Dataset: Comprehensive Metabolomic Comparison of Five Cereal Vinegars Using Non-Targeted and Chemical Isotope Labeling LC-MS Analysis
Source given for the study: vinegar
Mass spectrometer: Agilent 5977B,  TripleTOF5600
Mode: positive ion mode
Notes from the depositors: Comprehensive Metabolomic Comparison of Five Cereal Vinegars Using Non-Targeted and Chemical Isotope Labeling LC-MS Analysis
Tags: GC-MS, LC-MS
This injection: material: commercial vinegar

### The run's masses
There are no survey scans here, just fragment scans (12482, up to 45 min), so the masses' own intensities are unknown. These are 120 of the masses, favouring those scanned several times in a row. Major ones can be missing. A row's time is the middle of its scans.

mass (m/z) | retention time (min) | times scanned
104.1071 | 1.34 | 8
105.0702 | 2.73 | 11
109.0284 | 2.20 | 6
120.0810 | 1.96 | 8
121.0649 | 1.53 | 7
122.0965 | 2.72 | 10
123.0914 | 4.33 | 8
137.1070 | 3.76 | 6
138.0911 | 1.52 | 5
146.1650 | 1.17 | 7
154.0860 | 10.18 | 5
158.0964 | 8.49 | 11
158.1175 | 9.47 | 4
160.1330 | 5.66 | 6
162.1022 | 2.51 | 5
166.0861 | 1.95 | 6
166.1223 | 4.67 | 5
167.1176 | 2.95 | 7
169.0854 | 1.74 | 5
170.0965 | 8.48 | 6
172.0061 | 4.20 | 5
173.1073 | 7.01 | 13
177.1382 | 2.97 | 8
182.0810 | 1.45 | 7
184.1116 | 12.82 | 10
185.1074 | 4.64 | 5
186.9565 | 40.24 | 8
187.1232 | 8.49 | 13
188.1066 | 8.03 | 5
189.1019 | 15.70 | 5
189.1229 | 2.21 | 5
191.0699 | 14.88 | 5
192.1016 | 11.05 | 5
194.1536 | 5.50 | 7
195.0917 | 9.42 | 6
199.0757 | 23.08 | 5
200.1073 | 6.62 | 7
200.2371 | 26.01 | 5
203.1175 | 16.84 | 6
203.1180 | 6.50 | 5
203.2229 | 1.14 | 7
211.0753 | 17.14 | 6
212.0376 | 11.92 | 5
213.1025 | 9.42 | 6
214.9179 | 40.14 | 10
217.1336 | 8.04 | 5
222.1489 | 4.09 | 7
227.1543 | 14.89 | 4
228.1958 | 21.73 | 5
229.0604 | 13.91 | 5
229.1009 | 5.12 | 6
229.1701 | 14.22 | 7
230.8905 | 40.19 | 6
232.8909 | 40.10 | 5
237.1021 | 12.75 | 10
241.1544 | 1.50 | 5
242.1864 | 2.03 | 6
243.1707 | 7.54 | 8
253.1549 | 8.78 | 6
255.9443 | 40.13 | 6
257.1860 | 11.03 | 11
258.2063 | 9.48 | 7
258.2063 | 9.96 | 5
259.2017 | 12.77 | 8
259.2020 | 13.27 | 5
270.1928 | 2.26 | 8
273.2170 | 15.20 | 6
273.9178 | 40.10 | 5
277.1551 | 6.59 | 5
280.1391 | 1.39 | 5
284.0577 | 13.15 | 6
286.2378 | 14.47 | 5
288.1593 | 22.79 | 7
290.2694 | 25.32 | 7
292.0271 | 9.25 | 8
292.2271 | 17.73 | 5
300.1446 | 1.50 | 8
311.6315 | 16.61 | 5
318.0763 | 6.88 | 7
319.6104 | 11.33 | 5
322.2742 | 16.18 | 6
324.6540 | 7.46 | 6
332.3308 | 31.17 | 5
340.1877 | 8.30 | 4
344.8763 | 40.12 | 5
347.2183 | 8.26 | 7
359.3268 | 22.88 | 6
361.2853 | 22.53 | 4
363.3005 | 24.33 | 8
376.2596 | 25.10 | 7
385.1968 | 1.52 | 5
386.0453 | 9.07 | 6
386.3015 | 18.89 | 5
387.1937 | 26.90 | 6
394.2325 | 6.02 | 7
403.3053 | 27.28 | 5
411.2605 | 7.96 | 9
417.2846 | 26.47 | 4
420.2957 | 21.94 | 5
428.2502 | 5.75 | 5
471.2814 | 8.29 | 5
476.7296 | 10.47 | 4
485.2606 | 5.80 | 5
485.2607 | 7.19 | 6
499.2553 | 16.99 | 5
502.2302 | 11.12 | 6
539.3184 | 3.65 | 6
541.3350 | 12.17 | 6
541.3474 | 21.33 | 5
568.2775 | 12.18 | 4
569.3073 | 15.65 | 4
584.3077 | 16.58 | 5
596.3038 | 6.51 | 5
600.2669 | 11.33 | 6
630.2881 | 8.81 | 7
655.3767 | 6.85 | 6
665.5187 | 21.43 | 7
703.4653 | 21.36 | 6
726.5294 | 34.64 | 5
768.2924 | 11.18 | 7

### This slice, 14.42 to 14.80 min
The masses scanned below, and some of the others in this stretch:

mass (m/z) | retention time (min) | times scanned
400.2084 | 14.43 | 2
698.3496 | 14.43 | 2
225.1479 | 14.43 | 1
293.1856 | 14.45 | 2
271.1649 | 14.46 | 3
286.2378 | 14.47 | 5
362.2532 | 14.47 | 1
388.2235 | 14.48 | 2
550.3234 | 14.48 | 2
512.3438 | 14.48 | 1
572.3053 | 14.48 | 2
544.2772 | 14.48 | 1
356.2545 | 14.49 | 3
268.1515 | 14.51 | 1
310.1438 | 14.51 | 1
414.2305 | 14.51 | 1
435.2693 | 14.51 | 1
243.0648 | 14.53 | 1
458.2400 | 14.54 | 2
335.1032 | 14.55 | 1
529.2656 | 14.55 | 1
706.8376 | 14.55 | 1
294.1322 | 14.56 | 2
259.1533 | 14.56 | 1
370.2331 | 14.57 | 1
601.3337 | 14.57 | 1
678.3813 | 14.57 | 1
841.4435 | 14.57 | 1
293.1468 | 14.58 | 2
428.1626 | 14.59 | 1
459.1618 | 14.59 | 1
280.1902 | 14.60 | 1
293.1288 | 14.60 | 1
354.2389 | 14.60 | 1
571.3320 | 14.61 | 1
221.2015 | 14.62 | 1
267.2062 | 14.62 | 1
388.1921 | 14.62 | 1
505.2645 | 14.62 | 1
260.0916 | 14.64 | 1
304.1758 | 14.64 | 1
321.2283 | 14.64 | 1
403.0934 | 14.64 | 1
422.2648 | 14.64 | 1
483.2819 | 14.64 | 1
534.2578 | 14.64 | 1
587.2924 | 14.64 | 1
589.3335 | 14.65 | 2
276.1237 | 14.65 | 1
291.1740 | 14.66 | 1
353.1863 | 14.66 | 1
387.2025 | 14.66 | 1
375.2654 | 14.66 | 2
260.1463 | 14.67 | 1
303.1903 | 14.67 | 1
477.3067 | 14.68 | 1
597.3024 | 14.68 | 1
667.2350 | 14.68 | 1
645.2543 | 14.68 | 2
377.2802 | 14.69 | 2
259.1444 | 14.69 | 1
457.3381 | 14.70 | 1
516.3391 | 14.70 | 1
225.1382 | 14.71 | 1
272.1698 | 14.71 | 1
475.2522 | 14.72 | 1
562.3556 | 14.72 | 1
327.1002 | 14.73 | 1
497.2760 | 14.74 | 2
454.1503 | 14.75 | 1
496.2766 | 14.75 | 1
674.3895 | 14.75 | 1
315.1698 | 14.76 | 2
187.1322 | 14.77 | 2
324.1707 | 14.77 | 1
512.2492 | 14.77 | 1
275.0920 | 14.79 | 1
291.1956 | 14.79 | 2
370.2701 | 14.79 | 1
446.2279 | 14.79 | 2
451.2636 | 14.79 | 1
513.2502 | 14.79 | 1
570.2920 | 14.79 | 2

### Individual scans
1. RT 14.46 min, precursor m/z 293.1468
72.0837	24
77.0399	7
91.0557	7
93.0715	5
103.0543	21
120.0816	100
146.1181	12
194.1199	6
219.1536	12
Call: Ion C13H22N2NaO4+, likely [M+Na]+ of C13H22N2O4; structure open. Another ion of the same compound would help confirm this. Estimated probability 0.83.
Peaks:
77.0399: C6H5+
103.0543: C8H7+
120.0816: C8H10N+
146.1181: C7H16NO2+

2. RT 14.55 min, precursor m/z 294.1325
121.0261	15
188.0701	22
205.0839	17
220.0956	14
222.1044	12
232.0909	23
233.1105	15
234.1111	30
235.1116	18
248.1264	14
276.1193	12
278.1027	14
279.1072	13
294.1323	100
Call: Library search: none. No confident formula. Mass differences fit C2H4O2 to 234.1111.

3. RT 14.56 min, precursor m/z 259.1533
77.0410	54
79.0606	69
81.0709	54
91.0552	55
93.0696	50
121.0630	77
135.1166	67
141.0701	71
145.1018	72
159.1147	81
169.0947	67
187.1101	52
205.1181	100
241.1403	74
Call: Ion formula probably C13H23O5+. Another ion of the same compound would help confirm this. Much of the strong signal is not assigned to this ion.

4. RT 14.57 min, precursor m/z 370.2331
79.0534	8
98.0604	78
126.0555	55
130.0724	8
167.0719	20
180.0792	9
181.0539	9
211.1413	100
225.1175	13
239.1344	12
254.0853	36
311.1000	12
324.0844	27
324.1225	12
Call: Ion formula probably C18H32N3O5+. A better scan would help confirm this.

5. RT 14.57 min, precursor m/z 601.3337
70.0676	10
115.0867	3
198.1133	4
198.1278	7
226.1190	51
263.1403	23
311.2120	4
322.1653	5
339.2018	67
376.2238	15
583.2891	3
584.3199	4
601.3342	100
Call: Ion C30H45N6O7+, likely [M+H]+ of C30H44N6O7; structure open. Estimated probability 0.96. Class: Polypeptides.
Peaks:
115.0867: C5H11N2O+
198.1133: C10H16NO3+
198.1278: C14H16N+
226.1190: C10H16N3O3+
263.1403: C14H19N2O3+
311.2120: C20H27N2O+
376.2238: C20H30N3O4+
601.3342: C30H45N6O7+ precursor

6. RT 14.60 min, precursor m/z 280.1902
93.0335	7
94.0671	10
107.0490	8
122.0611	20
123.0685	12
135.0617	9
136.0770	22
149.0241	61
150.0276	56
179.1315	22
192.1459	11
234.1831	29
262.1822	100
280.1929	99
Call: Ion C16H26NO3+, likely [M+H]+ of C16H25NO3; structure open. Estimated probability 0.80.
Peaks:
93.0335: C6H5O+
107.0490: C7H7O+
122.0611: C7H8NO+
123.0685: C7H9NO+•
136.0770: C8H10NO+
149.0241: C8H5O3+
179.1315: C11H17NO+•
262.1822: C16H24NO2+ loss of H2O
280.1929: C16H26NO3+ precursor

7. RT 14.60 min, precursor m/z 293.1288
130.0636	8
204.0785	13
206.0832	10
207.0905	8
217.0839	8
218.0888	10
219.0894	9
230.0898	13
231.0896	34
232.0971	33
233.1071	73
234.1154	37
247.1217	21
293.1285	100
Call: Ion formula probably C18H17N2O2+. A better scan would help confirm this.

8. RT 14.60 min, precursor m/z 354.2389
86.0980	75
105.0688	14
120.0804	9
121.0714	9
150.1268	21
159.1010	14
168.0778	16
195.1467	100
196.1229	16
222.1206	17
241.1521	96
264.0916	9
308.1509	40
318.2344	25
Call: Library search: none. No confident formula.

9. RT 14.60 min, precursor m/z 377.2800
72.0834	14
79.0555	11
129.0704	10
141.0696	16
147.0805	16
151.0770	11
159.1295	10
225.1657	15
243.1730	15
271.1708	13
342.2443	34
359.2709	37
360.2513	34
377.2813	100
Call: Ion formula probably C22H37N2O3+. Another ion of the same compound would help confirm this.

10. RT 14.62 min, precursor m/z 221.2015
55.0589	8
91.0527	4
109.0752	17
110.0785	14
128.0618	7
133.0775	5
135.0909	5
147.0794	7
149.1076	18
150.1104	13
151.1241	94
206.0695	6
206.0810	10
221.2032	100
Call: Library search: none. Ranked ion formulas (unconfirmed): C14H25N2+ 0.47. Small ions: 151.1241 C9H15N2+, 149.1076 C9H13N2+.

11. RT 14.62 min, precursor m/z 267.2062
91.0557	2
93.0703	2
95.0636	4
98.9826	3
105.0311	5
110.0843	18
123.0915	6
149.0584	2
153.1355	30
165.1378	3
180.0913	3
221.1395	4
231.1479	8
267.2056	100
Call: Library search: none. No confident formula. Small ions: 123.0915 C7H11N2+, 93.0703 C7H9+.

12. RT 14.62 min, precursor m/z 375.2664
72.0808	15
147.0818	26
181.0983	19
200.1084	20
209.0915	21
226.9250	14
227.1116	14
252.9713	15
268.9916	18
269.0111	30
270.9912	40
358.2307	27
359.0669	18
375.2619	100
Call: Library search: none. No confident formula. Small ions: 72.0808 C4H10N+.

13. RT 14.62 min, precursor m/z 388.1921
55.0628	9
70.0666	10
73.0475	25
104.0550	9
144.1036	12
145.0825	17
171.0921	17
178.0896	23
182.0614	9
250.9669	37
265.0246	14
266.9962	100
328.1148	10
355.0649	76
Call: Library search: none. No confident formula. Small ions: 171.0921 C11H11N2+.

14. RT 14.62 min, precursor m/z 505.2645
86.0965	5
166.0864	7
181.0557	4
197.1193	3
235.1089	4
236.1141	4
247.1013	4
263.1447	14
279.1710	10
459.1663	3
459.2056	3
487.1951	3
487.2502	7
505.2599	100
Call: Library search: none. Ranked ion formulas (unconfirmed): C23H42N2O8P+ 0.22. Small ions: 86.0965 C5H12N+. Commonly read as 86.0965 (leucine or isoleucine immonium), though other structures fit.

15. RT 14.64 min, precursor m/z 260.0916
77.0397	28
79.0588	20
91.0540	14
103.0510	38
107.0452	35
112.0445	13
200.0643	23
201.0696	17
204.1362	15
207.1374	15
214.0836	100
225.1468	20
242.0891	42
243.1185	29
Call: Ion formula probably C14H14NO4+. Much of the strong signal is not assigned to this ion.

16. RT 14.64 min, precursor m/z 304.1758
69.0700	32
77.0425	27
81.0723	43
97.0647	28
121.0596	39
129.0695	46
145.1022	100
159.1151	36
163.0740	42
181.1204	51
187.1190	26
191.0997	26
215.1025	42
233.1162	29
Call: Ion formula probably C14H26NO6+. The call may need more than this one scan. Much of the strong signal is not assigned to this ion.

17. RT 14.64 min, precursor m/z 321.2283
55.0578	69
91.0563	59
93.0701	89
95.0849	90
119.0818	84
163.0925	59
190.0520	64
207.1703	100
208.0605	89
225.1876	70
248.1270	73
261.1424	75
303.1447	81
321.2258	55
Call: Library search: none. No confident formula. Small ions: 93.0701 C7H9+.

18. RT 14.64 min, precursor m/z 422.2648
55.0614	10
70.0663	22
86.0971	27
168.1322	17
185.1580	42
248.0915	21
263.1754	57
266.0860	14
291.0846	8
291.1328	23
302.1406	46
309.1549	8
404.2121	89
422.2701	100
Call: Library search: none. No confident formula. Small ions: 86.0971 C5H12N+, 70.0663 C4H8N+. Commonly read as 86.0971 (leucine or isoleucine immonium), 70.0663 (proline immonium), though other structures fit.

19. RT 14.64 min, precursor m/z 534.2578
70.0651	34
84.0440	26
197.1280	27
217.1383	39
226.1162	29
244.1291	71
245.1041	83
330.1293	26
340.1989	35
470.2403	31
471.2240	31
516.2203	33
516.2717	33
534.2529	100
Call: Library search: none. No confident formula. Small ions: 84.0440 C4H6NO+, 70.0651 C4H8N+. Commonly read as 84.0440 (glutamate or glutamine fragment), 70.0651 (proline immonium), though other structures fit.

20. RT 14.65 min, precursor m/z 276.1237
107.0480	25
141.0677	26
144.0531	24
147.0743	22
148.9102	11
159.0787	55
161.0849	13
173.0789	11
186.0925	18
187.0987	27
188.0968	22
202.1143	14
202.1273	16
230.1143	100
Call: Ion formula probably C15H18NO4+. Much of the strong signal is not assigned to this ion.

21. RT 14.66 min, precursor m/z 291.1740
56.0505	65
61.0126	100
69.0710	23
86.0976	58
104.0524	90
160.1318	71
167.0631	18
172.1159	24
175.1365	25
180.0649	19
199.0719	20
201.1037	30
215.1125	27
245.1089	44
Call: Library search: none. No confident formula. Small ions: 86.0976 C5H12N+, 69.0710 C5H9+, 56.0505 C3H6N+. Commonly read as 86.0976 (leucine or isoleucine immonium), though other structures fit.

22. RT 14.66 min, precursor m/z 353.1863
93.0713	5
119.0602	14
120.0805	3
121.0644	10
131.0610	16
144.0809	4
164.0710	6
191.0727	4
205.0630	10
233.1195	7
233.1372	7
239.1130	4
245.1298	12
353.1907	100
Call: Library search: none. No confident formula. Small ions: 144.0809 C10H10N+, 119.0602 C7H7N2+.

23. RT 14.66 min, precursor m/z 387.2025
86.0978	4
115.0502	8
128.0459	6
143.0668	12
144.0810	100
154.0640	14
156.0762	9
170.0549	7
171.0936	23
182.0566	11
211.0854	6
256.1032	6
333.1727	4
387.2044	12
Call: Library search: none. No confident formula. Small ions: 144.0810 C10H10N+, 115.0502 C4H7N2O2+.

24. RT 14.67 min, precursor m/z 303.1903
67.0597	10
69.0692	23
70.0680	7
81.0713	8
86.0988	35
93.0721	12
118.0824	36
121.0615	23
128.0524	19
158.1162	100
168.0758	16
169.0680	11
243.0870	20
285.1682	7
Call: Ion formula probably C14H27N2O5+. A better scan would help confirm this.

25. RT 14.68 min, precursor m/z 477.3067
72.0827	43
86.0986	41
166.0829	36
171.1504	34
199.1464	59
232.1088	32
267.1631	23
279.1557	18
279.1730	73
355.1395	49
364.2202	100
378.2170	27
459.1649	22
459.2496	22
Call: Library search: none. No confident formula. Small ions: 171.1504 C9H19N2O+.

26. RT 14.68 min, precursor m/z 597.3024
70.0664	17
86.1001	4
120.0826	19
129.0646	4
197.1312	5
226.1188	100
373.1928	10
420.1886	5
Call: Ion formula probably C30H41N6O7+. Another ion of the same compound would help confirm this. Estimated probability 0.55.
Peaks:
70.0664: C4H8N+
226.1188: C10H16N3O3+
373.1928: C24H25N2O2+
420.1886: C19H26N5O6+

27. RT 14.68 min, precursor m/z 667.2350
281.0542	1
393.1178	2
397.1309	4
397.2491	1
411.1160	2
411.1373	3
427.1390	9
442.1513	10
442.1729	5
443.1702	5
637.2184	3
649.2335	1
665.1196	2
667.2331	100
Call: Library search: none. Ranked ion formulas (unconfirmed): C30H39N2O15+ 0.13.

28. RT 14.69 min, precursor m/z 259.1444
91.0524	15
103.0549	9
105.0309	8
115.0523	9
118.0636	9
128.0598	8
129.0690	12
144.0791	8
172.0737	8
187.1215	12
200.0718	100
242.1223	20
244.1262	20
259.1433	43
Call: Ion formula probably C15H19N2O2+. A better scan would help confirm this. Estimated probability 0.61.
Peaks:
103.0549: C8H7+
200.0718: C12H10NO2+ loss of C3H9N
259.1433: C15H19N2O2+ precursor

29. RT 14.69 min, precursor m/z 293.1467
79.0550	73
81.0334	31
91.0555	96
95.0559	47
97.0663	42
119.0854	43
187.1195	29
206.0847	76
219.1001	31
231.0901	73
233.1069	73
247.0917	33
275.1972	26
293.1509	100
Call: Ion formula C13H22N2NaO4+; adduct and structure open. Another ion of the same compound would help confirm this.

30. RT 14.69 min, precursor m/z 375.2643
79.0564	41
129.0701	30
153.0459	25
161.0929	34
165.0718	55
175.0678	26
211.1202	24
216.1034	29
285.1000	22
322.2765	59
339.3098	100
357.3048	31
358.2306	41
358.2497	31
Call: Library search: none. No confident formula. Small ions: 129.0701 C10H9+.

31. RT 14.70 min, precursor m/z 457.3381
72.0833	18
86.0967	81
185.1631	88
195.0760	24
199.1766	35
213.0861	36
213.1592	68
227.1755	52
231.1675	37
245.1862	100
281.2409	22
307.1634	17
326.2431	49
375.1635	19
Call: Ion C23H45N4O5+, likely [M+H]+ of C23H44N4O5; structure open. Estimated probability 0.93.
Peaks:
86.0967: C5H12N+
195.0760: C9H11N2O3+
213.0861: C9H13N2O4+
213.1592: C11H21N2O2+
227.1755: C12H23N2O2+
245.1862: C12H25N2O3+
326.2431: C17H32N3O3+

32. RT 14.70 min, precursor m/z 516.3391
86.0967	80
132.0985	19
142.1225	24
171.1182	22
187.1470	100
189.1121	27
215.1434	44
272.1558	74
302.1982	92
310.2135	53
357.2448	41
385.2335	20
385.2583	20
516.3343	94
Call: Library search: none. No confident formula. Small ions: 171.1182 C13H15+, 86.0967 C5H12N+. Commonly read as 86.0967 (leucine or isoleucine immonium), though other structures fit.

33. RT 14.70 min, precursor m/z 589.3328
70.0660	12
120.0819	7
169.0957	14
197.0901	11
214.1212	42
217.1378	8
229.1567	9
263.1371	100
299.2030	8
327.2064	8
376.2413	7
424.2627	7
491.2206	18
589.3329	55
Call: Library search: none. No confident formula. Small ions: 120.0819 C8H10N+, 70.0660 C4H8N+.

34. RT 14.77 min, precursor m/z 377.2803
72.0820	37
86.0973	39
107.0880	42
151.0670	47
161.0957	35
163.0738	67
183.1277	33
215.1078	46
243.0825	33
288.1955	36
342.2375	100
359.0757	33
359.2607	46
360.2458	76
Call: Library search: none. No confident formula. Small ions: 86.0973 C5H12N+, 72.0820 C4H10N+. Commonly read as 86.0973 (leucine or isoleucine immonium), though other structures fit.

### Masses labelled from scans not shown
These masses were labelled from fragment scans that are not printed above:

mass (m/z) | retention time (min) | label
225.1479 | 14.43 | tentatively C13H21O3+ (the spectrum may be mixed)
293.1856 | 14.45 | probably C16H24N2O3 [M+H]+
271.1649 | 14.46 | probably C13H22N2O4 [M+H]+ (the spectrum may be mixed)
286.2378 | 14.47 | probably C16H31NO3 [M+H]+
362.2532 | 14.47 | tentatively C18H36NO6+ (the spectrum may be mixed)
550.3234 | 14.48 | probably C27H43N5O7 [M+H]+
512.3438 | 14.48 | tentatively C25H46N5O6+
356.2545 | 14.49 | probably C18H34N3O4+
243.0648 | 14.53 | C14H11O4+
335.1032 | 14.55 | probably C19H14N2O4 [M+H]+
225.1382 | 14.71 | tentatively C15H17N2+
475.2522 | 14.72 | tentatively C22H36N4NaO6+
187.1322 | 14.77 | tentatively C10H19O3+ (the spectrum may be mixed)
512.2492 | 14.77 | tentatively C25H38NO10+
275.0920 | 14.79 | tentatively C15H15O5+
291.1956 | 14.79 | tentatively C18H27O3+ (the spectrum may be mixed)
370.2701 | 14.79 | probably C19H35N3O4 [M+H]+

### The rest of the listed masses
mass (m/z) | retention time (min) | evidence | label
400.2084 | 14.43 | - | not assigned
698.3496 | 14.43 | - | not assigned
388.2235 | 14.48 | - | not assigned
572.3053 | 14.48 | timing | probably [M+Na]+ of the molecule that gives 550.3234 (C27H43N5O7)
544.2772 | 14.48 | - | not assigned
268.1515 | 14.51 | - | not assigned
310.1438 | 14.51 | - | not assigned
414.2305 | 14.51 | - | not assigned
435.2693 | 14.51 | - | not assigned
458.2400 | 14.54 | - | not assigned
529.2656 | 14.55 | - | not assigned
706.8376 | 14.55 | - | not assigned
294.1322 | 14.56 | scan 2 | not assigned
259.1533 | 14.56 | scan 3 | tentatively C13H23O5+ (the spectrum may be mixed)
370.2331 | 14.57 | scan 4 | tentatively C18H32N3O5+
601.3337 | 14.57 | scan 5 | probably C30H44N6O7 [M+H]+
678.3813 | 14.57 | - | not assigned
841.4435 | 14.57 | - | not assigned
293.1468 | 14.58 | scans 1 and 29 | probably C13H22N2O4 [M+Na]+
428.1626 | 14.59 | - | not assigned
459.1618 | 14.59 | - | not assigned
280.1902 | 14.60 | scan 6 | probably C16H25NO3 [M+H]+
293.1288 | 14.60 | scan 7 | tentatively C18H17N2O2+
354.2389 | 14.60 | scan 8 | not assigned
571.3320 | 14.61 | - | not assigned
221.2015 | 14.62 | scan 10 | not assigned
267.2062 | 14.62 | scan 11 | not assigned
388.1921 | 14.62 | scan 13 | not assigned
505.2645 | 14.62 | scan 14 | not assigned
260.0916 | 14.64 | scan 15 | tentatively C14H14NO4+ (the spectrum may be mixed)
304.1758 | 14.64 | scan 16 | tentatively C14H26NO6+ (the spectrum may be mixed)
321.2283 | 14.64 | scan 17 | not assigned
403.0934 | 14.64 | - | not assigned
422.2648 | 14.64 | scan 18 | not assigned
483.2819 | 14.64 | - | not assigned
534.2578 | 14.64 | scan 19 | not assigned
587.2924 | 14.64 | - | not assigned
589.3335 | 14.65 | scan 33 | not assigned
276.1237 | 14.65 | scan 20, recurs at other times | tentatively C15H18NO4+ (the spectrum may be mixed) (perhaps background, or a peak's tail)
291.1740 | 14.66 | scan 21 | not assigned
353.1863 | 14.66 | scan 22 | not assigned
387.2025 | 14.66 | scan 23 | not assigned
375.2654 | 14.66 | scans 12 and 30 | not assigned
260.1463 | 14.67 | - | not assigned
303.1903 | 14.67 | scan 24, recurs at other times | tentatively C14H27N2O5+ (perhaps background, or a peak's tail)
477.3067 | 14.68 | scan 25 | not assigned
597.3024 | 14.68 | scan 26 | tentatively C30H41N6O7+
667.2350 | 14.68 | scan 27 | not assigned
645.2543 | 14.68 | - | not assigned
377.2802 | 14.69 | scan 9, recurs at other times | tentatively C22H37N2O3+ (perhaps background, or a peak's tail)
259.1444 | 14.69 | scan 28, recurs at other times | tentatively C15H19N2O2+ (perhaps background, or a peak's tail)
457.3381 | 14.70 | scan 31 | probably C23H44N4O5 [M+H]+
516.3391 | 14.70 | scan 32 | not assigned
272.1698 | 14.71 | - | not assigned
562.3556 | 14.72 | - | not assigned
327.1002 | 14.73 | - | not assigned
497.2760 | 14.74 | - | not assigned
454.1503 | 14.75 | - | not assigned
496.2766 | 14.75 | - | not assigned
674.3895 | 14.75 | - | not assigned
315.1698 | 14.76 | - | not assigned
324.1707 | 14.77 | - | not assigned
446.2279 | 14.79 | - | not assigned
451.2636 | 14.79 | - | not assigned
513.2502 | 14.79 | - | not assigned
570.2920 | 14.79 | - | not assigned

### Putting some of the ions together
- At 14.48 min, 2 masses probably come from one molecule, C27H43N5O7: 550.3234 [M+H]+ and 572.3053 [M+Na]+.